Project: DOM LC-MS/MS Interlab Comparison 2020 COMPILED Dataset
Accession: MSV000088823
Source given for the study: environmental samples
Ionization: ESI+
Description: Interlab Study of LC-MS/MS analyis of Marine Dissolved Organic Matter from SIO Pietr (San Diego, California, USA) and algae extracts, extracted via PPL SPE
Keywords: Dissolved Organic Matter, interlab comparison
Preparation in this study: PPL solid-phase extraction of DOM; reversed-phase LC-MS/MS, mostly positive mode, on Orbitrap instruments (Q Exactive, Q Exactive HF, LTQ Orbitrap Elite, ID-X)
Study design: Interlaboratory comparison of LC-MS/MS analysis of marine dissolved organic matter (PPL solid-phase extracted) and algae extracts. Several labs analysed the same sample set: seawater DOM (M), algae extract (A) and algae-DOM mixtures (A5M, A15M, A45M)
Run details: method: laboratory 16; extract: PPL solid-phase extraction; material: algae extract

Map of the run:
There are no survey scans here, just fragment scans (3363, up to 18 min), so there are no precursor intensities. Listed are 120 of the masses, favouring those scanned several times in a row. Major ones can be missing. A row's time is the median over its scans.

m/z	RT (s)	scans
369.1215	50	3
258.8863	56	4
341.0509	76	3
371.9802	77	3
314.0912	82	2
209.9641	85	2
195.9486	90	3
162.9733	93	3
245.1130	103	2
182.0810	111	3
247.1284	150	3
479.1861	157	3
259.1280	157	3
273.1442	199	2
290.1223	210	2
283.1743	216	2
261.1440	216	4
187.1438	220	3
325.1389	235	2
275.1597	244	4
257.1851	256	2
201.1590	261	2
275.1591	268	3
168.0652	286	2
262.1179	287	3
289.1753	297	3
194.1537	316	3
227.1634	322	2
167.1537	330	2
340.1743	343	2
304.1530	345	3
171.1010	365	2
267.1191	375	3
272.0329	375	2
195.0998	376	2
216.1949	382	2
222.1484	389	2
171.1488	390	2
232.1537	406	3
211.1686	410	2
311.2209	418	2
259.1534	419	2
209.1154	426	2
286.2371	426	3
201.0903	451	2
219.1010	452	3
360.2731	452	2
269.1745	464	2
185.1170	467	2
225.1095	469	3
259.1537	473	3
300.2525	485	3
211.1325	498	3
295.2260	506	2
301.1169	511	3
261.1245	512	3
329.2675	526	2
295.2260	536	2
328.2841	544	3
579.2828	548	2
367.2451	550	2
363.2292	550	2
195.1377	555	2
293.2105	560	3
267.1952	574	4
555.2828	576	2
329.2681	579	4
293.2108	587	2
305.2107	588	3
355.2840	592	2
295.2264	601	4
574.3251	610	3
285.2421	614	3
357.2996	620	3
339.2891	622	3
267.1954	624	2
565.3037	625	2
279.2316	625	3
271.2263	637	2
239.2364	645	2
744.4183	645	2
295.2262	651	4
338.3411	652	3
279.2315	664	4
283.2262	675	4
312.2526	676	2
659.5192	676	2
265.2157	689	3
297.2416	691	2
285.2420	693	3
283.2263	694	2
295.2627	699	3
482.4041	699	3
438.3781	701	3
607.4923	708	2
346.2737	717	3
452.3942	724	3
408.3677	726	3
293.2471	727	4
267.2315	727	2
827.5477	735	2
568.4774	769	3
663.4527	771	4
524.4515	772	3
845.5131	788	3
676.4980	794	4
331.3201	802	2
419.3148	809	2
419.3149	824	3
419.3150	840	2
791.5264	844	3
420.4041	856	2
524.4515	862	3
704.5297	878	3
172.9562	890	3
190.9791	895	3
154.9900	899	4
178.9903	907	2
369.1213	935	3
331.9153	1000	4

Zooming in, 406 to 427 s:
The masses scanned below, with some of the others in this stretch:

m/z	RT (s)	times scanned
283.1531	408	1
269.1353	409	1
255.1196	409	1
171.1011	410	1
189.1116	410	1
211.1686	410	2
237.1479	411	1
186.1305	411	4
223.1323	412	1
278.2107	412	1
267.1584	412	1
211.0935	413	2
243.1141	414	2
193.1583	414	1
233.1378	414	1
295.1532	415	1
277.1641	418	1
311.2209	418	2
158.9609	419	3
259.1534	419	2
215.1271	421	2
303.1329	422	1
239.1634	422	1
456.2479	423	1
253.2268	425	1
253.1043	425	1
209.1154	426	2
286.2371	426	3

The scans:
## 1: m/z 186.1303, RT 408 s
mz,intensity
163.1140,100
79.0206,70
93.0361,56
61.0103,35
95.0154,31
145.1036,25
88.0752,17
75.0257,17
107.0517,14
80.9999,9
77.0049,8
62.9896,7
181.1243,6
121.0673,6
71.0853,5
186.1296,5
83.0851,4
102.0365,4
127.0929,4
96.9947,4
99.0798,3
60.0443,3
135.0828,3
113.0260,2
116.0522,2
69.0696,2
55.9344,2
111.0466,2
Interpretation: Small ions: 71.0853 C5H11+. No formula scored well. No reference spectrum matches.

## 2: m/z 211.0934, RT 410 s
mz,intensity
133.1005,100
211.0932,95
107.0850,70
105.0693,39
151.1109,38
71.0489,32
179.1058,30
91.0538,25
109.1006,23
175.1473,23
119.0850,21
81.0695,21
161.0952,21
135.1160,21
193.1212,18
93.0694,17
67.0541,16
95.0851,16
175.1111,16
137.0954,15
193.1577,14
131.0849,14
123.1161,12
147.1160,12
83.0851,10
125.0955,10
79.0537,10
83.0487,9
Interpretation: C9H16NaO4+; most likely C9H16O4 as [M+Na]+. No structure assigned. This scan alone may not settle the call.
Peak formulas, by exact mass: m/z 67.0541 C5H7+ | m/z 71.0489 C4H7O+ | m/z 79.0537 C6H7+ | m/z 81.0695 C6H9+ | m/z 83.0487 C5H7O+ | m/z 83.0851 C6H11+ | m/z 91.0538 C7H7+ | m/z 93.0694 C7H9+ | m/z 95.0851 C7H11+ | m/z 105.0693 C8H9+ | m/z 107.0850 C8H11+ | m/z 109.1006 C8H13+ | m/z 119.0850 C9H11+ | m/z 125.0955 C8H13O+ | m/z 137.0954 C9H13O+ | m/z 211.0932 C9H16NaO4+ precursor

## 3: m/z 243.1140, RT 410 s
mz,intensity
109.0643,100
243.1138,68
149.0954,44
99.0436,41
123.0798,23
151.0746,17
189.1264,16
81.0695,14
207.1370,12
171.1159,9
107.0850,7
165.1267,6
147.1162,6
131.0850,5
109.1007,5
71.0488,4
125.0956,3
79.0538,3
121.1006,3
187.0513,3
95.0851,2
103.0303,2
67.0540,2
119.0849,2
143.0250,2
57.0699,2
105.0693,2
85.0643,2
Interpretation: Ion formula probably C13H20ClO2+. The call may need more than this one scan.
Peak formulas, by exact mass: m/z 71.0488 C4H7O+ | m/z 81.0695 C6H9+ | m/z 99.0436 C5H7O2+ | m/z 107.0850 C8H11+ | m/z 109.0643 C7H9O+ | m/z 109.1007 C8H13+ | m/z 123.0798 C8H11O+ | m/z 131.0850 C10H11+ | m/z 147.1162 C11H15+ | m/z 149.0954 C10H13O+ | m/z 151.0746 C9H11O2+ | m/z 165.1267 C11H17O+ | m/z 171.1159 C13H15+ | m/z 189.1264 C13H17O+ | m/z 207.1370 C13H19O2+ | m/z 243.1138 C13H20ClO2+ precursor

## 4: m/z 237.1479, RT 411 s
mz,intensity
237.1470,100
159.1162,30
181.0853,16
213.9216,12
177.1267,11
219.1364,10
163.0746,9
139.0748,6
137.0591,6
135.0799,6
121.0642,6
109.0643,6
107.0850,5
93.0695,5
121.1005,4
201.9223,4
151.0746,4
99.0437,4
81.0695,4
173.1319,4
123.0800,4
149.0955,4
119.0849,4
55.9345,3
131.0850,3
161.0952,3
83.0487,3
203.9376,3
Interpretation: C14H21O3+; most likely C14H20O3 as [M+H]+. No structure assigned.
Peak formulas, by exact mass: m/z 81.0695 C6H9+ | m/z 83.0487 C5H7O+ | m/z 93.0695 C7H9+ | m/z 99.0437 C5H7O2+ | m/z 107.0850 C8H11+ | m/z 109.0643 C7H9O+ | m/z 119.0849 C9H11+ | m/z 121.0642 C8H9O+ | m/z 121.1005 C9H13+ | m/z 123.0800 C8H11O+ | m/z 131.0850 C10H11+ | m/z 135.0799 C9H11O+ | m/z 137.0591 C8H9O2+ | m/z 139.0748 C8H11O2+ | m/z 149.0955 C10H13O+ | m/z 151.0746 C9H11O2+ | m/z 159.1162 C12H15+ | m/z 161.0952 C11H13O+ | m/z 163.0746 C10H11O2+ | m/z 173.1319 C13H17+ | m/z 177.1267 C12H17O+ | m/z 181.0853 C10H13O3+ | m/z 219.1364 C14H19O2+ | m/z 237.1470 C14H21O3+ precursor

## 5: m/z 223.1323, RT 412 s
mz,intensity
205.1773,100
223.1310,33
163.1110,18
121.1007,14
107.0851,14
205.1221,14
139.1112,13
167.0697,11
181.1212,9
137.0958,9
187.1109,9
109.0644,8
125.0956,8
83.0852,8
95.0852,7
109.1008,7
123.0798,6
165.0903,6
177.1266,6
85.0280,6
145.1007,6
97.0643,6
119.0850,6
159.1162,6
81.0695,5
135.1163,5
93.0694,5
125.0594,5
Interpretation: The ion is C13H19O3+.

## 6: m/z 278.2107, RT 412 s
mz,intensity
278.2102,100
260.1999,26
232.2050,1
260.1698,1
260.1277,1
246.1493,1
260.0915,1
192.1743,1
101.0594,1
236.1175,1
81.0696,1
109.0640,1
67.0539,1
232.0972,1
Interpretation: The ion is C17H28NO2+.
Chance of each structure for C17H27NO2 [M+H]+: CC1CC2CC(=O)C3CCCN4CCCCC23C4(O)C1, p=6% | 2-(methylamino)-5-(4-pentylphenyl)pent-4-ene-1,3-diol, CCCCCc1ccc(C=CC(O)C(CO)NC)cc1, p=4% | none of these, p=90%
Peak formulas, by exact mass: m/z 232.2050 C16H26N+ | m/z 260.1999 C17H26NO+ | m/z 278.2102 C17H28NO2+ precursor

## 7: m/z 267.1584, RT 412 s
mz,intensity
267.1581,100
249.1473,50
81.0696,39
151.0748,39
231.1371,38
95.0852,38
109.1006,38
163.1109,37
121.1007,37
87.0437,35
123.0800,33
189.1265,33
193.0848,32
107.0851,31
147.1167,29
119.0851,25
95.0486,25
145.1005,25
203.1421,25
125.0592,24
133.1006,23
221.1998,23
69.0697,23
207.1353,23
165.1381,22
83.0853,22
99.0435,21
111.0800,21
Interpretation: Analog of Walleminone (C=C1CC(O)C(O)C(C)C(=O)CC2C1CC2(C)C); mass difference +13.9793, +O -H2. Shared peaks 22, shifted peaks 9. So [M+H]+ of C15H22O4. Treat the relationship as a lead only.
Peak formulas, by exact mass: m/z 69.0697 C5H9+ | m/z 81.0696 C6H9+ | m/z 83.0853 C6H11+ | m/z 95.0486 C6H7O+ | m/z 95.0852 C7H11+ | m/z 99.0435 C5H7O2+ | m/z 107.0851 C8H11+ | m/z 109.1006 C8H13+ | m/z 111.0800 C7H11O+ | m/z 119.0851 C9H11+ | m/z 121.1007 C9H13+ | m/z 123.0800 C8H11O+ | m/z 125.0592 C7H9O2+ | m/z 133.1006 C10H13+ | m/z 145.1005 C11H13+ | m/z 147.1167 C11H15+ | m/z 151.0748 C9H11O2+ | m/z 163.1109 C11H15O+ | m/z 189.1265 C13H17O+ | m/z 193.0848 C11H13O3+ | m/z 203.1421 C14H19O+ | m/z 231.1371 C15H19O2+ | m/z 249.1473 C15H21O3+ | m/z 267.1581 C15H23O4+ precursor

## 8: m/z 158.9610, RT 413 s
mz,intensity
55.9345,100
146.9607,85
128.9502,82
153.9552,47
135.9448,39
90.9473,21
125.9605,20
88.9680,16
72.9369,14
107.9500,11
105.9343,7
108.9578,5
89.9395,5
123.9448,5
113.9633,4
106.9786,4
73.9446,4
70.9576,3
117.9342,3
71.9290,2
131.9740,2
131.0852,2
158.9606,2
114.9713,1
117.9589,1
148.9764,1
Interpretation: Likely inorganic or metal-containing ion.

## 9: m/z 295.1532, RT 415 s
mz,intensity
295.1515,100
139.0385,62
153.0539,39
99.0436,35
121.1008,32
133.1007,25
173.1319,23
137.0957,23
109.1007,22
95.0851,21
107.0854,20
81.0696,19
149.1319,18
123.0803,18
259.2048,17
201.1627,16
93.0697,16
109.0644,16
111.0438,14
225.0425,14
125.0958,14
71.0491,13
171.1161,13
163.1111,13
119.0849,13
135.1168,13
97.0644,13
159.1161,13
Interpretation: Neutral losses: C5H8O4 to 163.1111, C6H10O5 to 133.1007. Small ions: 173.1319 C13H17+, 171.1161 C13H15+, 163.1111 C11H15O+, 159.1161 C12H15+, 153.0539 C8H9O3+, 149.1319 C11H17+, 139.0385 C7H7O3+, 137.0957 C9H13O+, 135.1168 C10H15+, 133.1007 C10H13+, 125.0958 C8H13O+, 123.0803 C8H11O+, 121.1008 C9H13+, 119.0849 C9H11+, 111.0438 C6H7O2+, 109.1007 C8H13+, 109.0644 C7H9O+, 107.0854 C8H11+, 99.0436 C5H7O2+, 97.0644 C6H9O+, 95.0851 C7H11+, 93.0697 C7H9+, 81.0696 C6H9+, 71.0491 C4H7O+. No formula scored well. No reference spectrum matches.

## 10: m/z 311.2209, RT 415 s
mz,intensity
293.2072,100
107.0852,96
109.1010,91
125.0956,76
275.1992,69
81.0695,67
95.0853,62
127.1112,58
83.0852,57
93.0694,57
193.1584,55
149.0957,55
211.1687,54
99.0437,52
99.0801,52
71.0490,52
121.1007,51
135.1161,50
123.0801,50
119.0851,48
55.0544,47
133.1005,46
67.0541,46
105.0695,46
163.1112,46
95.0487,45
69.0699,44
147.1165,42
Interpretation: The ion is C18H31O4+.
Peak formulas, by exact mass: m/z 55.0544 C4H7+ | m/z 67.0541 C5H7+ | m/z 69.0699 C5H9+ | m/z 71.0490 C4H7O+ | m/z 81.0695 C6H9+ | m/z 83.0852 C6H11+ | m/z 93.0694 C7H9+ | m/z 95.0487 C6H7O+ | m/z 95.0853 C7H11+ | m/z 99.0437 C5H7O2+ | m/z 99.0801 C6H11O+ | m/z 105.0695 C8H9+ | m/z 107.0852 C8H11+ | m/z 109.1010 C8H13+ | m/z 119.0851 C9H11+ | m/z 121.1007 C9H13+ | m/z 123.0801 C8H11O+ | m/z 125.0956 C8H13O+ | m/z 127.1112 C8H15O+ | m/z 133.1005 C10H13+ | m/z 135.1161 C10H15+ | m/z 147.1165 C11H15+ | m/z 149.0957 C10H13O+ | m/z 163.1112 C11H15O+ | m/z 193.1584 C13H21O+ | m/z 211.1687 C13H23O2+ | m/z 275.1992 C18H27O2+

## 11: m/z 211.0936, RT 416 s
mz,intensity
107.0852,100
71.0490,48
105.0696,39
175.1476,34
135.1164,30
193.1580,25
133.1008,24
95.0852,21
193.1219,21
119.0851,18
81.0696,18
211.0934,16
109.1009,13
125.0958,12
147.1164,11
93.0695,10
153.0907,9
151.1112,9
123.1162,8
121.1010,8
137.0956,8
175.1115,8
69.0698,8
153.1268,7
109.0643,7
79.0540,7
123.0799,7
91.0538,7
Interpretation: C9H16NaO4+; most likely C9H16O4 as [M+Na]+. No structure assigned. Another ion of the same compound would help confirm this.
Peak formulas, by exact mass: m/z 69.0698 C5H9+ | m/z 71.0490 C4H7O+ | m/z 79.0540 C6H7+ | m/z 81.0696 C6H9+ | m/z 91.0538 C7H7+ | m/z 93.0695 C7H9+ | m/z 95.0852 C7H11+ | m/z 105.0696 C8H9+ | m/z 107.0852 C8H11+ | m/z 109.0643 C7H9O+ | m/z 109.1009 C8H13+ | m/z 119.0851 C9H11+ | m/z 123.0799 C8H11O+ | m/z 125.0958 C8H13O+ | m/z 137.0956 C9H13O+ | m/z 153.0907 C9H13O2+ | m/z 211.0934 C9H16NaO4+ precursor

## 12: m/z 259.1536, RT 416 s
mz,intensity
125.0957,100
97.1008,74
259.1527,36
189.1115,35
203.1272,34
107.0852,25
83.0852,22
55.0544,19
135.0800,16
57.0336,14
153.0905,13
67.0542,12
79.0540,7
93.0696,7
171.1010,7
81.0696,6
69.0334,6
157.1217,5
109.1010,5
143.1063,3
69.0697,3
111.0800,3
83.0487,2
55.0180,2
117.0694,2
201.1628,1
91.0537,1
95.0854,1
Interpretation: C13H23O5+; most likely C13H22O5 as [M+H]+. No structure assigned. Likely class: Fatty Acyls.
Chance of each structure for C13H22O5 [M+H]+: COC(=O)CCCCCCCC(=O)OCC1CO1 (in silico), p=5% | 9-[(3-methyloxiran-2-yl)methoxy]-9-oxononanoic acid, CC1OC1COC(=O)CCCCCCCC(=O)O, p=4% | 10-(oxiran-2-ylmethoxy)-10-oxodecanoic acid, O=C(O)CCCCCCCCC(=O)OCC1CO1, p=3% | none of these, p=88%
Peak formulas, by exact mass: m/z 55.0544 C4H7+ | m/z 57.0336 C3H5O+ | m/z 67.0542 C5H7+ | m/z 69.0334 C4H5O+ | m/z 79.0540 C6H7+ | m/z 81.0696 C6H9+ | m/z 83.0852 C6H11+ | m/z 93.0696 C7H9+ | m/z 97.1008 C7H13+ | m/z 107.0852 C8H11+ | m/z 109.1010 C8H13+ | m/z 125.0957 C8H13O+ | m/z 135.0800 C9H11O+ | m/z 153.0905 C9H13O2+ | m/z 157.1217 C9H17O2+ | m/z 171.1010 C9H15O3+ | m/z 189.1115 C9H17O4+ | m/z 203.1272 C10H19O4+ | m/z 259.1527 C13H23O5+ precursor

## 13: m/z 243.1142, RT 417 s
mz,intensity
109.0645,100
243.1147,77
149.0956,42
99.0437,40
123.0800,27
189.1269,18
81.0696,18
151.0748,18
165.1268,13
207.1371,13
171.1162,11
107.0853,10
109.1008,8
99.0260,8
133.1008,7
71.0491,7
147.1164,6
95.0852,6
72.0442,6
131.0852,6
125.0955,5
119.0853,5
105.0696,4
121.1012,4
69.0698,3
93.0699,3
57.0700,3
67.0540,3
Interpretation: Ion formula probably C13H20ClO2+. The call may need more than this one scan.
Peak formulas, by exact mass: m/z 71.0491 C4H7O+ | m/z 81.0696 C6H9+ | m/z 95.0852 C7H11+ | m/z 99.0437 C5H7O2+ | m/z 105.0696 C8H9+ | m/z 107.0853 C8H11+ | m/z 109.0645 C7H9O+ | m/z 109.1008 C8H13+ | m/z 119.0853 C9H11+ | m/z 123.0800 C8H11O+ | m/z 125.0955 C8H13O+ | m/z 131.0852 C10H11+ | m/z 133.1008 C10H13+ | m/z 147.1164 C11H15+ | m/z 149.0956 C10H13O+ | m/z 151.0748 C9H11O2+ | m/z 165.1268 C11H17O+ | m/z 171.1162 C13H15+ | m/z 189.1269 C13H17O+ | m/z 207.1371 C13H19O2+ | m/z 243.1147 C13H20ClO2+ precursor

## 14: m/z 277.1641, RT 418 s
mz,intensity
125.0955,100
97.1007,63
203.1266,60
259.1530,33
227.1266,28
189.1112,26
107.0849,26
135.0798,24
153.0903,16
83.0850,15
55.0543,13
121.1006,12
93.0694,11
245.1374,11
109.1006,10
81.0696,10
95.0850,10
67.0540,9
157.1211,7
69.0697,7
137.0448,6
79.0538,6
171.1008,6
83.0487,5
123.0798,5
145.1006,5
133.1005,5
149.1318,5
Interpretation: C13H25O6+; most likely C13H24O6 as [M+H]+. No structure assigned.
Chance of each structure for C13H24O6 [M+H]+: 9-O-(2,3-dihydroxypropyl) 1-O-methyl nonanedioate, COC(=O)CCCCCCCC(=O)OCC(O)CO (in silico), p=14% | none of these, p=86%
Peak formulas, by exact mass: m/z 55.0543 C4H7+ | m/z 67.0540 C5H7+ | m/z 69.0697 C5H9+ | m/z 79.0538 C6H7+ | m/z 81.0696 C6H9+ | m/z 83.0487 C5H7O+ | m/z 83.0850 C6H11+ | m/z 93.0694 C7H9+ | m/z 95.0850 C7H11+ | m/z 97.1007 C7H13+ | m/z 107.0849 C8H11+ | m/z 109.1006 C8H13+ | m/z 121.1006 C9H13+ | m/z 123.0798 C8H11O+ | m/z 125.0955 C8H13O+ | m/z 133.1005 C10H13+ | m/z 135.0798 C9H11O+ | m/z 137.0448 C4H9O5+ | m/z 145.1006 C11H13+ | m/z 149.1318 C11H17+ | m/z 157.1211 C9H17O2+ | m/z 171.1008 C9H15O3+ | m/z 189.1112 C9H17O4+ | m/z 203.1266 C10H19O4+ | m/z 227.1266 C12H19O4+ | m/z 245.1374 C12H21O5+ | m/z 259.1530 C13H23O5+

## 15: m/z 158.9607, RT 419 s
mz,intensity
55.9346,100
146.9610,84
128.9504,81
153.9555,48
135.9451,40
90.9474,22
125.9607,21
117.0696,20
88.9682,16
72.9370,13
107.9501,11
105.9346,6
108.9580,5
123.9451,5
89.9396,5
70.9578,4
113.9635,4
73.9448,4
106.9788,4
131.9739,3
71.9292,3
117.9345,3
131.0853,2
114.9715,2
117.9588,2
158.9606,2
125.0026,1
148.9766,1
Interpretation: Likely inorganic or metal-containing ion.

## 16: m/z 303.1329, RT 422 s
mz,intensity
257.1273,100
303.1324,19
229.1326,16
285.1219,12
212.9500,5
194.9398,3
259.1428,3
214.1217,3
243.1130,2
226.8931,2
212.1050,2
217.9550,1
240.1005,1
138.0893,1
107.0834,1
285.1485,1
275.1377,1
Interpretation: The ion is C16H19N2O4+.
Peak formulas, by exact mass: m/z 229.1326 C14H17N2O+ | m/z 257.1273 C15H17N2O2+ | m/z 285.1219 C16H17N2O3+ | m/z 303.1324 C16H19N2O4+ precursor

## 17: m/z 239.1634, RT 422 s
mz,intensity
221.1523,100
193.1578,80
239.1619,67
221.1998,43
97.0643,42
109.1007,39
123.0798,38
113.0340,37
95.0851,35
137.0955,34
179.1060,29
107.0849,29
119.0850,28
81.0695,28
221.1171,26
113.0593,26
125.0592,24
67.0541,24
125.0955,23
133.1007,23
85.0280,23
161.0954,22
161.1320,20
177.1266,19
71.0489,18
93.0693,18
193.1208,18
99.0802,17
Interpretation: Neutral losses: H2O to 221.1523, CH2O2 to 193.1578, C2H6O to 193.1208. Small ions: 161.1320 C12H17+, 137.0955 C9H13O+, 133.1007 C10H13+, 125.0592 C7H9O2+, 119.0850 C9H11+, 113.0593 C6H9O2+, 109.1007 C8H13+, 107.0849 C8H11+, 99.0802 C6H11O+, 97.0643 C6H9O+, 95.0851 C7H11+, 93.0693 C7H9+, 85.0280 C4H5O2+, 81.0695 C6H9+, 71.0489 C4H7O+, 67.0541 C5H7+. No formula scored well. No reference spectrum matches.

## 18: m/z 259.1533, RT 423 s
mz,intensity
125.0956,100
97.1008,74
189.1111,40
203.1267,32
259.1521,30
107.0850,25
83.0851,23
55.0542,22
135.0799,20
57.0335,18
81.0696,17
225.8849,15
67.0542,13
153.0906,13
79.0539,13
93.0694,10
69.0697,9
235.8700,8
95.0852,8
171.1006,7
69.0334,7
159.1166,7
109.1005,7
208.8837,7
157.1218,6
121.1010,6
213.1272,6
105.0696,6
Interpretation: Comes out with scan 14, and the two masses fit one molecule, C13H24O6, as [M+H]+ there and [M+H-H2O]+ here. The ion is then C13H23O5+.
Peak formulas, by exact mass: m/z 55.0542 C4H7+ | m/z 57.0335 C3H5O+ | m/z 67.0542 C5H7+ | m/z 69.0334 C4H5O+ | m/z 69.0697 C5H9+ | m/z 79.0539 C6H7+ | m/z 81.0696 C6H9+ | m/z 83.0851 C6H11+ | m/z 93.0694 C7H9+ | m/z 95.0852 C7H11+ | m/z 97.1008 C7H13+ | m/z 105.0696 C8H9+ | m/z 107.0850 C8H11+ | m/z 109.1005 C8H13+ | m/z 121.1010 C9H13+ | m/z 125.0956 C8H13O+ | m/z 135.0799 C9H11O+ | m/z 153.0906 C9H13O2+ | m/z 157.1218 C9H17O2+ | m/z 159.1166 C12H15+ | m/z 171.1006 C9H15O3+ | m/z 189.1111 C9H17O4+ | m/z 203.1267 C10H19O4+ | m/z 259.1521 C13H23O5+ precursor

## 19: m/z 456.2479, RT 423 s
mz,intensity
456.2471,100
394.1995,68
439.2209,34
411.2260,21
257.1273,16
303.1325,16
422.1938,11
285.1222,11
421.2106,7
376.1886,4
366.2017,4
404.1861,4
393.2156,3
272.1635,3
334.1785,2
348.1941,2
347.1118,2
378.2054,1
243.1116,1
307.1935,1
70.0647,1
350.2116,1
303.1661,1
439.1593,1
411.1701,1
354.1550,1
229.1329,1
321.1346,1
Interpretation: The ion is C25H34N3O5+.
Peak formulas, by exact mass: m/z 257.1273 C15H17N2O2+ | m/z 272.1635 C17H22NO2+ | m/z 285.1222 C16H17N2O3+ | m/z 303.1325 C16H19N2O4+ | m/z 366.2017 C18H28N3O5+ | m/z 376.1886 C24H26NO3+ | m/z 393.2156 C24H29N2O3+ | m/z 394.1995 C24H28NO4+ | m/z 411.2260 C24H31N2O4+ | m/z 421.2106 C25H29N2O4+ | m/z 439.2209 C25H31N2O5+ | m/z 456.2471 C25H34N3O5+ precursor

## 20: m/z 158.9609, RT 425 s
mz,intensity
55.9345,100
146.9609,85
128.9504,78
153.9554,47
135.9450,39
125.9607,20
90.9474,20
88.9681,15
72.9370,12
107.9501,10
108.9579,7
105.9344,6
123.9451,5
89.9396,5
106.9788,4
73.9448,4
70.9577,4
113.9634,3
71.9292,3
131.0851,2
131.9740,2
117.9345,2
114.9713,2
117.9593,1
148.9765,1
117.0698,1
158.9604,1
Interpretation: Likely inorganic or metal-containing ion.

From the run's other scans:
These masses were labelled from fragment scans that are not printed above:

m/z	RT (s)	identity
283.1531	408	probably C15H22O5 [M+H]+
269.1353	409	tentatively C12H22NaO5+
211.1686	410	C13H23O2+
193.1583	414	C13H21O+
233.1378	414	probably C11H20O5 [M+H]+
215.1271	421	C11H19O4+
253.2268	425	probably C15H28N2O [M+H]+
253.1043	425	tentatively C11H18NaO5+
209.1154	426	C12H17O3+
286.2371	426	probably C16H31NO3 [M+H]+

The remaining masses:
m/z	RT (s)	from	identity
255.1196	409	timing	probably [M+Na]+ of the molecule that gives 233.1378 (C11H20O5)
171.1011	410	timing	probably [M+H-H2O]+ of the molecule that gives 211.0935 (C9H16O4)
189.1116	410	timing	probably [M+H]+ of the molecule that gives 211.0935 (C9H16O4)
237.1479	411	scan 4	probably C14H20O3 [M+H]+
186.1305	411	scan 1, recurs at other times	not assigned (perhaps background, or a peak's tail)
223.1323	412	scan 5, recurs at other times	probably C13H19O3+ (perhaps background, or a peak's tail)
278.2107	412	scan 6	C17H28NO2+
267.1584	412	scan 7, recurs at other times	probably C15H22O4 [M+H]+ (perhaps background, or a peak's tail)
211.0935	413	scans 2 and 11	probably C9H16O4 [M+Na]+
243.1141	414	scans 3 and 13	tentatively C13H20ClO2+
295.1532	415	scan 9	not assigned
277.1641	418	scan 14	probably C13H24O6 [M+H]+
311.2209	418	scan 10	C18H31O4+
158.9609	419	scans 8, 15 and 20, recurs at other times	probably an inorganic or metal-containing ion (perhaps background, or a peak's tail)
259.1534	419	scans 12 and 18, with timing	probably [M+H-H2O]+ of the molecule that gives 277.1641 (C13H24O6)
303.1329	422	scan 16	C16H19N2O4+
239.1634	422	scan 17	not assigned
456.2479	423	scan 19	C25H34N3O5+

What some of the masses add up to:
- At 413 s, 3 masses probably come from one molecule, C9H16O4: 211.0935 [M+Na]+, 189.1116 [M+H]+ and 171.1011 [M+H-H2O]+.
- At 414 s, 2 masses probably come from one molecule, C11H20O5: 233.1378 [M+H]+ and 255.1196 [M+Na]+.
- At 418 s, 2 masses probably come from one molecule, C13H24O6: 277.1641 [M+H]+ and 259.1534 [M+H-H2O]+.